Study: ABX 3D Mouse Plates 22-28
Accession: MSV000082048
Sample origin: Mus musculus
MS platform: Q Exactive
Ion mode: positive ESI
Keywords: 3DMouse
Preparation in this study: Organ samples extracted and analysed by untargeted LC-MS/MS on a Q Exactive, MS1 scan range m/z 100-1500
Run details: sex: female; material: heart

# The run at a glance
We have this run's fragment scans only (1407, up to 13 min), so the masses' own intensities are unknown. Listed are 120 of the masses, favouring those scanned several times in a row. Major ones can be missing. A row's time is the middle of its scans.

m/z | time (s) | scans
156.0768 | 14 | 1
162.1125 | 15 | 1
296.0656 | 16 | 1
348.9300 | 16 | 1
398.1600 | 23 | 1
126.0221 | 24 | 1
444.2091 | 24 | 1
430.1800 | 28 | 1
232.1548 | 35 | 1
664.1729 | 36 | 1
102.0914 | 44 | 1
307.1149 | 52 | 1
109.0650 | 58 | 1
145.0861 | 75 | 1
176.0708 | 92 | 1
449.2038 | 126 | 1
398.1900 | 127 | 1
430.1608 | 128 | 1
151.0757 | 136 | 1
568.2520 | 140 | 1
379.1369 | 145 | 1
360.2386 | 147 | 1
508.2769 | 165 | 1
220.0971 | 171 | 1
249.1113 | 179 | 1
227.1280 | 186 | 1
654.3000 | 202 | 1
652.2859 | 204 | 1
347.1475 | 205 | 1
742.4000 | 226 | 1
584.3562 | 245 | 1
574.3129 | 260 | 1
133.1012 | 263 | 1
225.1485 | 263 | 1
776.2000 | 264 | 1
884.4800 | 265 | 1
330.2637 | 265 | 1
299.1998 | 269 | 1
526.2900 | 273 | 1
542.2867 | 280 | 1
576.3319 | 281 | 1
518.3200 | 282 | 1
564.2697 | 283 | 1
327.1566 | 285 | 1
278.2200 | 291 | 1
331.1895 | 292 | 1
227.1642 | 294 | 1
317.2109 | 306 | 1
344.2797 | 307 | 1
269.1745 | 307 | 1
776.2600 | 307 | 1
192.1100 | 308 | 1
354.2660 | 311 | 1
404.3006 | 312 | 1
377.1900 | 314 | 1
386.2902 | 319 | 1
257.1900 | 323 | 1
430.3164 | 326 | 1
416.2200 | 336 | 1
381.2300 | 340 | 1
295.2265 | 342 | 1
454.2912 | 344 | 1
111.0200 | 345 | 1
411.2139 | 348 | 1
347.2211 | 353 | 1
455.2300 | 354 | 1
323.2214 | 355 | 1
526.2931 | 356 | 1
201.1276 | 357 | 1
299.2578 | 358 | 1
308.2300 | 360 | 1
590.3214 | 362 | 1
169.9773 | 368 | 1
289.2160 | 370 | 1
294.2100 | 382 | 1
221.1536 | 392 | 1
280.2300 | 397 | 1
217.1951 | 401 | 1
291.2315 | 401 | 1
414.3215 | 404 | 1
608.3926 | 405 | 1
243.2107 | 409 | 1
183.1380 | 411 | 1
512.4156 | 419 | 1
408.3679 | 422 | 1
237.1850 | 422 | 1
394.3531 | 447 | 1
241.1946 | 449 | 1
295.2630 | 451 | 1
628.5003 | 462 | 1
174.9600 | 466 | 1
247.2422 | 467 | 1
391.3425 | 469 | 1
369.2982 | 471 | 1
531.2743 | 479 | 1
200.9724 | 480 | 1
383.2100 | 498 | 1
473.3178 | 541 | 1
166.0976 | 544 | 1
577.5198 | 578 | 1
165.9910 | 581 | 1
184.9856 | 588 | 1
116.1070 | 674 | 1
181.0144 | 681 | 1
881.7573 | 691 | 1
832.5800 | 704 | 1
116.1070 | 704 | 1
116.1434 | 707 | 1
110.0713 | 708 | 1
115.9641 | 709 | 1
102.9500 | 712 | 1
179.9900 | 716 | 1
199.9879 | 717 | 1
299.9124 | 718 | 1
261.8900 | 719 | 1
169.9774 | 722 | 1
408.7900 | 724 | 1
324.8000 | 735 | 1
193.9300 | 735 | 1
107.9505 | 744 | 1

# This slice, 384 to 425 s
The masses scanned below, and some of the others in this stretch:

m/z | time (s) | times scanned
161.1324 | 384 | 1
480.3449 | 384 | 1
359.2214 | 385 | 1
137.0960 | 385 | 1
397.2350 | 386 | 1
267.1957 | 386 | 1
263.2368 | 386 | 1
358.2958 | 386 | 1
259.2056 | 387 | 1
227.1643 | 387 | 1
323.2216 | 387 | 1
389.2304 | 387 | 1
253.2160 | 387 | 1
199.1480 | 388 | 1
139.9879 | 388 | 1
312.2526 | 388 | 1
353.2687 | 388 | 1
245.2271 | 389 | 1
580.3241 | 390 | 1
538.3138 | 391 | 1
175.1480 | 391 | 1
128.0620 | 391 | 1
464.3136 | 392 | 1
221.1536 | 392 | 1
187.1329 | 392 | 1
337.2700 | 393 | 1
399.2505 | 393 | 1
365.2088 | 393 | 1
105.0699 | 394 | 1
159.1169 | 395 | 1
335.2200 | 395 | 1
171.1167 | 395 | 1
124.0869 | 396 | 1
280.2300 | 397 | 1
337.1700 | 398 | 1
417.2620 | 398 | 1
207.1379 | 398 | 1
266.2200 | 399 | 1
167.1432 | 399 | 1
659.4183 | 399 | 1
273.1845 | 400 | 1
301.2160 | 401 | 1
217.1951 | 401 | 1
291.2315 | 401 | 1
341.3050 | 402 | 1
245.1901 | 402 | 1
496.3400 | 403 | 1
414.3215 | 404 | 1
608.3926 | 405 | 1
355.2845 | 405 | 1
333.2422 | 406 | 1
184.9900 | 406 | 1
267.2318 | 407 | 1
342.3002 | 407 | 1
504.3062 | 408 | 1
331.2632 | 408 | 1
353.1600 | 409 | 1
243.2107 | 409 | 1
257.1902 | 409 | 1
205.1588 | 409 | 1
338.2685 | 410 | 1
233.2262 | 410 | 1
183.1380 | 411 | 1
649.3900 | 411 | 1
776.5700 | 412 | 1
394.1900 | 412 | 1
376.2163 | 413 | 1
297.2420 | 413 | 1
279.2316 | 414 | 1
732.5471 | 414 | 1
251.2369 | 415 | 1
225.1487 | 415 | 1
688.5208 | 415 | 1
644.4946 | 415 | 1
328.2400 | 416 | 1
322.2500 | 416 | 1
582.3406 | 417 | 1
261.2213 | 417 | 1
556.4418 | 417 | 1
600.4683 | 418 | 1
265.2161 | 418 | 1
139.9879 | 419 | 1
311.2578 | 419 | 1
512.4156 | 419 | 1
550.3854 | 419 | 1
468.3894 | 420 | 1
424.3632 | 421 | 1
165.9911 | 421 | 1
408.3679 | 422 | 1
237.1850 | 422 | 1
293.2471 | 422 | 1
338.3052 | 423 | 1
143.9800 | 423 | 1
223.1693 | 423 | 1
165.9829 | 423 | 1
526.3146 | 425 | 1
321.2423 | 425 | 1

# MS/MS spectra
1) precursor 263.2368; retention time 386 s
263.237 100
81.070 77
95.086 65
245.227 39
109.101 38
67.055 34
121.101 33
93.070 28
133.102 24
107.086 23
Ion formula C18H31O+; adduct and structure open. Likely class: Fatty Acyls.
Peak formulas, by exact mass:
- m/z 263.237 precursor
- m/z 245.227 C18H29+ (H2O lost)
- m/z 133.102 C10H13+ (C8H18O lost)
- m/z 121.101 C9H13+ (C9H18O lost)
- m/z 109.101 C8H13+ (C10H18O lost)
- m/z 107.086 C8H11+ (C10H20O lost)
- m/z 95.086 C7H11+ (C11H20O lost)
- m/z 93.070 C7H9+ (C11H22O lost)
- m/z 81.070 C6H9+ (C12H22O lost)
- m/z 67.055 C5H7+ (C13H24O lost)

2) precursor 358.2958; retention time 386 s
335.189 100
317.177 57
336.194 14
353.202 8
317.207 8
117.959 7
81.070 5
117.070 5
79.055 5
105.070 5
Ion formula C20H40NO4+; adduct and structure open. A better scan would help confirm this. Much of the strong signal is not assigned to this ion.

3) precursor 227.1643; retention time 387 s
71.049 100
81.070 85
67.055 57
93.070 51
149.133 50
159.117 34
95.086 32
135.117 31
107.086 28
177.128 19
Ion C13H23O3+, likely [M+H]+ of C13H22O3; structure open. Likely class: Fatty Acyls.
Peak formulas, by exact mass:
- m/z 177.128 C12H17O+
- m/z 159.117 C12H15+
- m/z 149.133 C11H17+ (C2H6O3 lost)
- m/z 135.117 C10H15+ (C3H8O3 lost)
- m/z 107.086 C8H11+ (C5H12O3 lost)
- m/z 95.086 C7H11+ (C6H12O3 lost)
- m/z 93.070 C7H9+ (C6H14O3 lost)
- m/z 81.070 C6H9+ (C7H14O3 lost)
- m/z 71.049 C4H7O+ (C9H16O2 lost)
- m/z 67.055 C5H7+ (C8H16O3 lost)

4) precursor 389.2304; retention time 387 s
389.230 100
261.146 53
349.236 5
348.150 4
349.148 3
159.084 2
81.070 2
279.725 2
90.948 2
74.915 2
Tentative composition C21H34NaO5+.
Peak formulas, by exact mass:
- m/z 389.230 precursor
- m/z 261.146 C14H22NaO3+ (C7H12O2 lost)
- m/z 81.070 C6H9+

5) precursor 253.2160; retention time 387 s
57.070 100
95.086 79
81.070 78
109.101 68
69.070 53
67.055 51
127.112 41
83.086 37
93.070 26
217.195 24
Ion formula C16H29O2+; adduct and structure open. Likely class: Fatty Acyls.
Peak formulas, by exact mass:
- m/z 217.195 C16H25+ (2 H2O lost)
- m/z 127.112 C8H15O+ (C8H14O lost)
- m/z 109.101 C8H13+ (C8H16O2 lost)
- m/z 95.086 C7H11+ (C9H18O2 lost)
- m/z 93.070 C7H9+ (C9H20O2 lost)
- m/z 83.086 C6H11+ (C10H18O2 lost)
- m/z 81.070 C6H9+ (C10H20O2 lost)
- m/z 69.070 C5H9+ (C11H20O2 lost)
- m/z 67.055 C5H7+ (C11H22O2 lost)
- m/z 57.070 C4H9+ (C12H20O2 lost)

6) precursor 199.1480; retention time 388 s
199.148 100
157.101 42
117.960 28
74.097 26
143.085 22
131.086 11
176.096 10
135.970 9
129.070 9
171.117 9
Ion formula C15H19+; adduct and structure open. This ion alone may not settle the call.
Peak formulas, by exact mass:
- m/z 199.148 precursor
- m/z 171.117 C13H15+ (C2H4 lost)
- m/z 157.101 C12H13+ (C3H6 lost)
- m/z 143.085 C11H11+ (C4H8 lost)
- m/z 131.086 C10H11+ (C5H8 lost)
- m/z 129.070 C10H9+ (C5H10 lost)

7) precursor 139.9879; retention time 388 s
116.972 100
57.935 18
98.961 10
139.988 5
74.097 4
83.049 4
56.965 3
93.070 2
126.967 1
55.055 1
Likely inorganic or metal-containing ion. A better scan would help confirm this.

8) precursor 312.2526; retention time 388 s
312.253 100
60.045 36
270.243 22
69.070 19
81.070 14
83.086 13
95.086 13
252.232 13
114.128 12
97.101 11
Ion formula C18H34NO3+; adduct and structure open.
Peak formulas, by exact mass:
- m/z 312.253 precursor
- m/z 270.243 C16H32NO2+ (C2H2O lost)
- m/z 252.232 C16H30NO+ (C2H4O2 lost)
- m/z 114.128 C7H16N+ (C11H18O3 lost)
- m/z 97.101 C7H13+
- m/z 95.086 C7H11+
- m/z 83.086 C6H11+
- m/z 81.070 C6H9+
- m/z 69.070 C5H9+
- m/z 60.045 C2H6NO+

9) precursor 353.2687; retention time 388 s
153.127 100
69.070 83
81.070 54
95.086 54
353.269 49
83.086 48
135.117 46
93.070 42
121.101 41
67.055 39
A weak lead: MG 18:2;O, C21H38O5, [M+H-H2O]+.
Peak formulas, by exact mass:
- m/z 353.269 precursor
- m/z 153.127 C10H17O+
- m/z 135.117 C10H15+
- m/z 121.101 C9H13+
- m/z 95.086 C7H11+
- m/z 93.070 C7H9+
- m/z 83.086 C6H11+
- m/z 81.070 C6H9+
- m/z 69.070 C5H9+
- m/z 67.055 C5H7+

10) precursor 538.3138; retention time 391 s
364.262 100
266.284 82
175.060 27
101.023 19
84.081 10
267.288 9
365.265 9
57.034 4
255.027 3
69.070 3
A weak lead: PE O-20:2;O2, C25H48NO9P, [M+H]+.
Peak formulas, by exact mass:
- m/z 364.262 C18H39NO4P+ (C7H10O5 lost)
- m/z 266.284 C18H36N+
- m/z 175.060 C7H11O5+
- m/z 101.023 C4H5O3+
- m/z 84.081 C5H10N+
- m/z 57.034 C3H5O+

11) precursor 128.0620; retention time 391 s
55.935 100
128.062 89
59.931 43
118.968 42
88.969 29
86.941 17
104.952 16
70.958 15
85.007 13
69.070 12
Likely inorganic or metal-containing ion. A better scan would help confirm this.

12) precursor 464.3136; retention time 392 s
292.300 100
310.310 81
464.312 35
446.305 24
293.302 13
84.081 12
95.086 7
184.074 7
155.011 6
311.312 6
Level 3: related to LPE O-16:1, with +C2H2 (+26.0157 Da). That gives C23H46NO6P ([M+H]+). Reads as C2H2 more (two carbons and a double bond). Treat the relationship as a lead only.
Peak formulas, by exact mass:
- m/z 464.312 precursor
- m/z 446.305 C23H45NO5P+ (H2O lost)
- m/z 310.310 C20H40NO+ (C3H7O5P lost)
- m/z 292.300 C20H38N+ (C3H9O6P lost)
- m/z 155.011 C3H8O5P+
- m/z 95.086 C7H11+
- m/z 84.081 C5H10N+

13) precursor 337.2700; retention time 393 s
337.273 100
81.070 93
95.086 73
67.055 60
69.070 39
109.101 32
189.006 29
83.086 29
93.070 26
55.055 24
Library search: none. Formula: undetermined. Low-mass fragments fit 109.101 C8H13+, 95.086 C7H11+, 93.070 C7H9+, 83.086 C6H11+, 81.070 C6H9+, 69.070 C5H9+, 67.055 C5H7+, 55.055 C4H7+.

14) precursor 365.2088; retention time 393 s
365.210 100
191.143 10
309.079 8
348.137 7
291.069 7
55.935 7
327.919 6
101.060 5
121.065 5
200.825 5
Tentative composition C22H30NaO3+. A better scan would help confirm this.

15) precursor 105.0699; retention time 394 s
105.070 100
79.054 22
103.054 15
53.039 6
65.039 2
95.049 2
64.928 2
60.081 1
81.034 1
Ion formula C8H9+; adduct and structure open.
Peak formulas, by exact mass:
- m/z 105.070 precursor
- m/z 79.054 C6H7+ (C2H2 lost)
- m/z 65.039 C5H5+ (C3H4 lost)
- m/z 53.039 C4H5+ (C4H4 lost)

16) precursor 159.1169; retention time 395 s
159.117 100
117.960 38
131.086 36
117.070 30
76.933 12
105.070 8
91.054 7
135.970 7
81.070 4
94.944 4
Ion formula C12H15+; adduct and structure open.
Peak formulas, by exact mass:
- m/z 159.117 precursor
- m/z 131.086 C10H11+ (C2H4 lost)
- m/z 117.070 C9H9+ (C3H6 lost)
- m/z 105.070 C8H9+ (C4H6 lost)
- m/z 91.054 C7H7+ (C5H8 lost)
- m/z 81.070 C6H9+ (C6H6 lost)

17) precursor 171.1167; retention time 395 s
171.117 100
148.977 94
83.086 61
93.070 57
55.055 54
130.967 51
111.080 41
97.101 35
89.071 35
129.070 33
Tentative composition C13H15+. Possibly formed in the source.

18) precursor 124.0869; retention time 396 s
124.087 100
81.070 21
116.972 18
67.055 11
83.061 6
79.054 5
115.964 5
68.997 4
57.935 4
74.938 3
Ion C6H10N3+, likely [M+H]+ of C6H9N3; structure open.

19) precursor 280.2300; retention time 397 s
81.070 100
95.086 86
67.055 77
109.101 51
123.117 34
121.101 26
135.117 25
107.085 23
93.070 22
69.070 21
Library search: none. Formula: undetermined. Low-mass fragments fit 69.070 C5H9+, 67.055 C5H7+.

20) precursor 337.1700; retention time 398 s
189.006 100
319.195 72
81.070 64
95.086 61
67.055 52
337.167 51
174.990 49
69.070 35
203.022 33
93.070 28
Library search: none. Formula: undetermined. Low-mass fragments fit 95.086 C7H11+, 93.070 C7H9+, 81.070 C6H9+, 69.070 C5H9+, 67.055 C5H7+.

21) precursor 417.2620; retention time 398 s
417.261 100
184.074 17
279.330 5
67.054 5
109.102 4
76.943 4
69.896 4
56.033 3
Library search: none. Formula: undetermined. Low-mass fragments fit 109.102 C8H13+, 67.054 C5H7+.

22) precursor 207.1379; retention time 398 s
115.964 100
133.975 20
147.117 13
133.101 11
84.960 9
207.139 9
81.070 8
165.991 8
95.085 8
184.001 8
Tentative composition C13H19O2+. Much of the strong signal is not assigned to this ion.

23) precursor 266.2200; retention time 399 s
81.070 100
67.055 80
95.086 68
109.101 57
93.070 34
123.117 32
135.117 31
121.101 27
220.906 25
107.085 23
Tentative composition C17H29O2+. What was isolated is the M+1 isotope of that ion.

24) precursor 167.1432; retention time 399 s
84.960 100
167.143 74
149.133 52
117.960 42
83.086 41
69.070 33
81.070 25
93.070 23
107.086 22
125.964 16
Ion formula C11H19O+; adduct and structure open.
Peak formulas, by exact mass:
- m/z 167.143 precursor
- m/z 149.133 C11H17+ (H2O lost)
- m/z 107.086 C8H11+ (C3H8O lost)
- m/z 93.070 C7H9+ (C4H10O lost)
- m/z 83.086 C6H11+ (C5H8O lost)
- m/z 81.070 C6H9+ (C5H10O lost)
- m/z 69.070 C5H9+ (C6H10O lost)

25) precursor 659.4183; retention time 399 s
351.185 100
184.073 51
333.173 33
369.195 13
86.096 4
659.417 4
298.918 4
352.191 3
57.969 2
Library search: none. Tentative formulas, best first: C37H60N2O6P+, score 0.17.

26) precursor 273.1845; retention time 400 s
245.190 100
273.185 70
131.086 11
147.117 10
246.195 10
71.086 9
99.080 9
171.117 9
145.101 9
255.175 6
Ion formula C18H25O2+; adduct and structure open.
Peak formulas, by exact mass:
- m/z 273.185 precursor
- m/z 255.175 C18H23O+ (H2O lost)
- m/z 245.190 C17H25O+ (CO lost)
- m/z 171.117 C13H15+ (C5H10O2 lost)
- m/z 147.117 C11H15+ (C7H10O2 lost)
- m/z 145.101 C11H13+ (C7H12O2 lost)
- m/z 131.086 C10H11+ (C8H14O2 lost)
- m/z 99.080 C6H11O+ (C12H14O lost)
- m/z 71.086 C5H11+

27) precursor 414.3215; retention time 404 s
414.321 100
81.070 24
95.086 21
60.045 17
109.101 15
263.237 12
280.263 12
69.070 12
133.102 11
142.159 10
Ion formula C23H44NO5+; adduct and structure open.
Peak formulas, by exact mass:
- m/z 414.321 precursor
- m/z 280.263 C18H34NO+ (C5H10O4 lost)
- m/z 263.237 C18H31O+ (C5H13NO4 lost)
- m/z 142.159 C9H20N+
- m/z 133.102 C10H13+
- m/z 109.101 C8H13+
- m/z 95.086 C7H11+
- m/z 81.070 C6H9+
- m/z 69.070 C5H9+
- m/z 60.045 C2H6NO+

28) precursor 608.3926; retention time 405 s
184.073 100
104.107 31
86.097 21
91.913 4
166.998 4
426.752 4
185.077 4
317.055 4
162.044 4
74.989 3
Ion formula C30H59NO9P+; adduct and structure open.
Peak formulas, by exact mass:
- m/z 184.073 C5H15NO4P+
- m/z 104.107 C5H14NO+
- m/z 86.097 C5H12N+

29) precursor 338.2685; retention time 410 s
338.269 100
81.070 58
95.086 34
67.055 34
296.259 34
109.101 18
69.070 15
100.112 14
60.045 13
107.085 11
Ion formula C20H36NO3+; adduct and structure open.
Peak formulas, by exact mass:
- m/z 338.269 precursor
- m/z 296.259 C18H34NO2+ (C2H2O lost)
- m/z 109.101 C8H13+
- m/z 107.085 C8H11+
- m/z 100.112 C6H14N+
- m/z 95.086 C7H11+
- m/z 81.070 C6H9+
- m/z 69.070 C5H9+
- m/z 67.055 C5H7+
- m/z 60.045 C2H6NO+

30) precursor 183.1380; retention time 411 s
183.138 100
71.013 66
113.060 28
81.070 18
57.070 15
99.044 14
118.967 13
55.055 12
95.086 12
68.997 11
Ion C11H19O2+, likely [M+H]+ of C11H18O2; structure open.
Chance of each structure for C11H18O2 [M+H]+:
- 2-hexyl-2,3-dihydropyran-4-one, CCCCCCC1CC(=O)C=CO1 (0.18)
- 4-hexyl-3-hydroxycyclopent-2-en-1-one, CCCCCCC1CC(=O)C=C1O (0.04)
- 3-methyl-2-pentyl-2,3-dihydropyran-4-one, CCCCCC1OC=CC(=O)C1C (0.04)
- 2-methyl-2-pentyl-3H-pyran-4-one, CCCCCC1(C)CC(=O)C=CO1 (0.04)
- something else (0.70)
Peak formulas, by exact mass:
- m/z 183.138 precursor
- m/z 113.060 C6H9O2+ (C5H10 lost)
- m/z 99.044 C5H7O2+ (C6H12 lost)
- m/z 95.086 C7H11+ (C4H8O2 lost)
- m/z 81.070 C6H9+ (C5H10O2 lost)
- m/z 71.013 C3H3O2+ (C8H16 lost)
- m/z 68.997 C3HO2+ (C8H18 lost)
- m/z 57.070 C4H9+ (C7H10O2 lost)
- m/z 55.055 C4H7+ (C7H12O2 lost)

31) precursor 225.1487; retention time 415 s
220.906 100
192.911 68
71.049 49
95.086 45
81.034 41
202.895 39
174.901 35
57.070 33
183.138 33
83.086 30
Ion C13H21O3+, likely [M+H]+ of C13H20O3; structure open. A better scan would help confirm this.
Chance of each structure for C13H20O3 [M+H]+:
- methyl 8-(furan-2-yl)octanoate, COC(=O)CCCCCCCc1ccco1 (0.42)
- 1-(furan-2-yl)-6-methoxy-6-methylheptan-3-one, COC(C)(C)CCC(=O)CCc1ccco1 (0.04)
- something else (0.54)
Peak formulas, by exact mass:
- m/z 183.138 C11H19O2+ (C2H2O lost)
- m/z 95.086 C7H11+ (C6H10O3 lost)
- m/z 83.086 C6H11+ (C7H10O3 lost)
- m/z 81.034 C5H5O+ (C8H16O2 lost)
- m/z 71.049 C4H7O+ (C9H14O2 lost)
- m/z 57.070 C4H9+ (C9H12O3 lost)

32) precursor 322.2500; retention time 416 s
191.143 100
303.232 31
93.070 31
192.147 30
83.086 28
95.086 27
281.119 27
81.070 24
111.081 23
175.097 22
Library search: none. Tentative formulas, best first: C16H37NO3P+, score 0.16. Low-mass fragments fit 111.081 C7H11O+, 95.086 C7H11+, 93.070 C7H9+, 83.086 C6H11+, 81.070 C6H9+.

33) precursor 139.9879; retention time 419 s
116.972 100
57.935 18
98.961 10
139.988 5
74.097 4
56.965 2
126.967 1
Likely inorganic or metal-containing ion. A better scan would help confirm this.

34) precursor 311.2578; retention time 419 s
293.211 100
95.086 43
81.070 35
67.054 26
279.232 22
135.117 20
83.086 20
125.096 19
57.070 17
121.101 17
Ion formula C19H35O3+; adduct and structure open.
Peak formulas, by exact mass:
- m/z 279.232 C18H31O2+ (CH4O lost)
- m/z 135.117 C10H15+ (C9H20O3 lost)
- m/z 125.096 C8H13O+ (C11H22O2 lost)
- m/z 121.101 C9H13+ (C10H22O3 lost)
- m/z 95.086 C7H11+
- m/z 83.086 C6H11+
- m/z 81.070 C6H9+
- m/z 67.054 C5H7+
- m/z 57.070 C4H9+

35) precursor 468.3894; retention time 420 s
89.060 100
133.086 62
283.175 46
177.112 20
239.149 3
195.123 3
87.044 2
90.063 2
Ion C24H54NO7+, likely [M+NH4]+ of C24H50O7; structure open. Likely class: Organooxygen compounds.
Chance of each structure for C24H50O7 [M+NH4]+:
- Hexaethylene glycol monododecyl ether, CCCCCCCCCCCCOCCOCCOCCOCCOCCOCCO (0.38)
- CCCCCCCCCCC(C)OCCOCCOCCOCCOCCOCCO (in silico) (0.05)
- something else (0.57)
Peak formulas, by exact mass:
- m/z 283.175 C12H27O7+ (C12H27N lost)

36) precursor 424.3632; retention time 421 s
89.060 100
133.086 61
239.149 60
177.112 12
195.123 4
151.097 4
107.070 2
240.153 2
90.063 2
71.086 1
[M+NH4]+ of C22H46O6; probably Laureth-5, CCCCCCCCCCCCOCCOCCOCCOCCOCCO or a near isomer. Likely class: Organooxygen compounds.
Chance of each structure for C22H46O6 [M+NH4]+:
- Laureth-5, CCCCCCCCCCCCOCCOCCOCCOCCOCCO (0.49)
- CCCCCCCCCCC(C)OCCOCCOCCOCCOCCO (0.17)
- CCCCCCCCCC(CC)OCCOCCOCCOCCOCCO (0.09)
- CCCCCCCC(CCCC)OCCOCCOCCOCCOCCO (0.04)
- something else (0.21)
Peak formulas, by exact mass:
- m/z 239.149 C10H23O6+ (C12H27N lost)

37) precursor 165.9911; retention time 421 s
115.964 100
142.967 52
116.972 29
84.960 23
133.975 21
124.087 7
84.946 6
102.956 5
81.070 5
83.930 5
Likely inorganic or metal-containing ion.

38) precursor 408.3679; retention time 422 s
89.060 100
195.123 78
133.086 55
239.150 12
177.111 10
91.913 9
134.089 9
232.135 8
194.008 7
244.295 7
[M+NH4]+ of C22H46O5; a weak lead is 2-[2-[2-(2-tetradecoxyethoxy)ethoxy]ethoxy]ethanol, CCCCCCCCCCCCCCOCCOCCOCCOCCO or something close to it. Likely class: Organooxygen compounds.
Peak formulas, by exact mass:
- m/z 195.123 C8H19O5+

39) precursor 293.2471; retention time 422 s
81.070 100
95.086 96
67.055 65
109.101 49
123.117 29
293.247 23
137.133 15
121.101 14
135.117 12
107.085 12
A weak lead: FA 18:3 methyl ester, C19H32O2, [M+H]+.
Peak formulas, by exact mass:
- m/z 293.247 precursor
- m/z 137.133 C10H17+ (C9H16O2 lost)
- m/z 135.117 C10H15+ (C9H18O2 lost)
- m/z 123.117 C9H15+ (C10H18O2 lost)
- m/z 121.101 C9H13+ (C10H20O2 lost)
- m/z 109.101 C8H13+ (C11H20O2 lost)
- m/z 107.085 C8H11+ (C11H22O2 lost)
- m/z 95.086 C7H11+ (C12H22O2 lost)
- m/z 81.070 C6H9+
- m/z 67.055 C5H7+

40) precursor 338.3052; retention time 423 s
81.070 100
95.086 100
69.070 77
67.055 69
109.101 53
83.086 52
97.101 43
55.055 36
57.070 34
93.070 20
Tentative composition C21H40NO2+. The call may need more than this one scan.
Peak formulas, by exact mass:
- m/z 109.101 C8H13+
- m/z 97.101 C7H13+
- m/z 95.086 C7H11+
- m/z 93.070 C7H9+
- m/z 83.086 C6H11+
- m/z 81.070 C6H9+
- m/z 69.070 C5H9+
- m/z 67.055 C5H7+
- m/z 57.070 C4H9+
- m/z 55.055 C4H7+

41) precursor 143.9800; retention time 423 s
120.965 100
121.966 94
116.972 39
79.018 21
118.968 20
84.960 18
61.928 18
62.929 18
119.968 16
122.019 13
Likely inorganic or metal-containing ion.

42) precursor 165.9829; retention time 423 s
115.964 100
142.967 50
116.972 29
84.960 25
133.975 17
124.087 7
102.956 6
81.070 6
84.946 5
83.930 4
Likely inorganic or metal-containing ion.

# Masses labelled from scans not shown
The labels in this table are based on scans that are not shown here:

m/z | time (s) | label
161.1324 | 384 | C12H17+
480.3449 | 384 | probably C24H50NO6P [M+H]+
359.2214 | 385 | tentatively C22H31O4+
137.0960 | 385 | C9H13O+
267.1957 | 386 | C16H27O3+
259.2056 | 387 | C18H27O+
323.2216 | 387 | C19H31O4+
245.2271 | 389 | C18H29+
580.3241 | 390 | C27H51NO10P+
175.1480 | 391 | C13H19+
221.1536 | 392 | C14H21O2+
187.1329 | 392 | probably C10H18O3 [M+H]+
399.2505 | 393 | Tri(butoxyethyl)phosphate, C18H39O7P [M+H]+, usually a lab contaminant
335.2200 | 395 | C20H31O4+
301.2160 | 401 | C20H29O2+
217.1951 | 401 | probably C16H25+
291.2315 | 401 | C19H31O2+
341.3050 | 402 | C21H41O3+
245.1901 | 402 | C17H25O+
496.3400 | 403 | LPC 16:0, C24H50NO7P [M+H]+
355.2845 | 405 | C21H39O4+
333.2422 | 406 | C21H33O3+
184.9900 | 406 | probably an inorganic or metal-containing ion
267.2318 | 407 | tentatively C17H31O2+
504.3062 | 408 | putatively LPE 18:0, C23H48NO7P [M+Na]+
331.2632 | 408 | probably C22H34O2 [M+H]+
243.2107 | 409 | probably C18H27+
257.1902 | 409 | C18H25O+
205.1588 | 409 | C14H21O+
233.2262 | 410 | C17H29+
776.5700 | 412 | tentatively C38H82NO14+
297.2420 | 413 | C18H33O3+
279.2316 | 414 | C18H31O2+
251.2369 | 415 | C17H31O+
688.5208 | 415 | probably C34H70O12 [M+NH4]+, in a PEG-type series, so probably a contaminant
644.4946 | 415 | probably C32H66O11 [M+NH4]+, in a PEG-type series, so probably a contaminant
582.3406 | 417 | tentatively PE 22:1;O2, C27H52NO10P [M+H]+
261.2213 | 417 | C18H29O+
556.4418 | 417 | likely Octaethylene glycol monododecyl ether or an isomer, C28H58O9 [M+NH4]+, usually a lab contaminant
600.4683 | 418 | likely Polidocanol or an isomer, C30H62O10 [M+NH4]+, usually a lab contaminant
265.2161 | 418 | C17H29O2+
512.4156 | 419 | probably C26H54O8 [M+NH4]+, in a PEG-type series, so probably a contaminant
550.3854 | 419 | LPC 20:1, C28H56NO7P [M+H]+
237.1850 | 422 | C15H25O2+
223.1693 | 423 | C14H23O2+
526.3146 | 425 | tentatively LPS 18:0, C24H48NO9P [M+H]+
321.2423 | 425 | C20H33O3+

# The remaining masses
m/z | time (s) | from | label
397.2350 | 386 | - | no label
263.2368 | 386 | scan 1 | C18H31O+
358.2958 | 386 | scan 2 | probably C20H40NO4+ (the spectrum may be mixed)
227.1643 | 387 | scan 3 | probably C13H22O3 [M+H]+
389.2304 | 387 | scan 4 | tentatively C21H34NaO5+
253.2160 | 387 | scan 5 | C16H29O2+
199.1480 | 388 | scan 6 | probably C15H19+
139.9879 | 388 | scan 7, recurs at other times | probably an inorganic or metal-containing ion (perhaps background, or a peak's tail)
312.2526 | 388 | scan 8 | C18H34NO3+
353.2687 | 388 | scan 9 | tentatively MG 18:2;O, C21H38O5 [M+H-H2O]+
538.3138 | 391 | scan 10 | tentatively PE O-20:2;O2, C25H48NO9P [M+H]+
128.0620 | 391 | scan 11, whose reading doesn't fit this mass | no label
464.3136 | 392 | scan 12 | probably C23H46NO6P [M+H]+
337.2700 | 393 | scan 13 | no label
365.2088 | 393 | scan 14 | tentatively C22H30NaO3+
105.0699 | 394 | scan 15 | C8H9+
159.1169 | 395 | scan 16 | C12H15+
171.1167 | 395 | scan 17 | tentatively C13H15+
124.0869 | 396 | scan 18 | probably C6H9N3 [M+H]+
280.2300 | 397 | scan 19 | no label
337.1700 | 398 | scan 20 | no label
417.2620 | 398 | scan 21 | no label
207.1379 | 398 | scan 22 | tentatively C13H19O2+ (the spectrum may be mixed)
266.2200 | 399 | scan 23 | perhaps an isotope peak of C17H29O2+
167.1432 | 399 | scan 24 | C11H19O+
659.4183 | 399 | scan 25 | no label
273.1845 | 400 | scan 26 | C18H25O2+
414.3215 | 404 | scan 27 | C23H44NO5+
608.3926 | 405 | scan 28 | C30H59NO9P+
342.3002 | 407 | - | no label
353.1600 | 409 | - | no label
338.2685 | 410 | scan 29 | C20H36NO3+
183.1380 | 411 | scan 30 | probably C11H18O2 [M+H]+
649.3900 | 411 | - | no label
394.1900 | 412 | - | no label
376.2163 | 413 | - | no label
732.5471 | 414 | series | likely an ethoxylated polymer, in a series 44.026 Da apart in neutral mass
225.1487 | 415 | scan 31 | probably C13H20O3 [M+H]+
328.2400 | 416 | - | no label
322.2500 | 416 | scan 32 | no label
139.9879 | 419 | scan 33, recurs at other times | probably an inorganic or metal-containing ion (perhaps background, or a peak's tail)
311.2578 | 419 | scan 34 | C19H35O3+
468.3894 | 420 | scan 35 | probably C24H50O7 [M+NH4]+, in a PEG-type series, so probably a contaminant
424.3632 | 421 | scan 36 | likely Laureth-5 or an isomer, C22H46O6 [M+NH4]+, usually a lab contaminant
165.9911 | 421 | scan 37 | probably an inorganic or metal-containing ion
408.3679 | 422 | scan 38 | tentatively 2-[2-[2-(2-tetradecoxyethoxy)ethoxy]ethoxy]ethanol or an isomer, C22H46O5 [M+NH4]+, usually a lab contaminant
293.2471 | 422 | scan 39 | tentatively FA 18:3 methyl ester, C19H32O2 [M+H]+
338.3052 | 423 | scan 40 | tentatively C21H40NO2+
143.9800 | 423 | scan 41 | probably an inorganic or metal-containing ion
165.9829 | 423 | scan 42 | probably an inorganic or metal-containing ion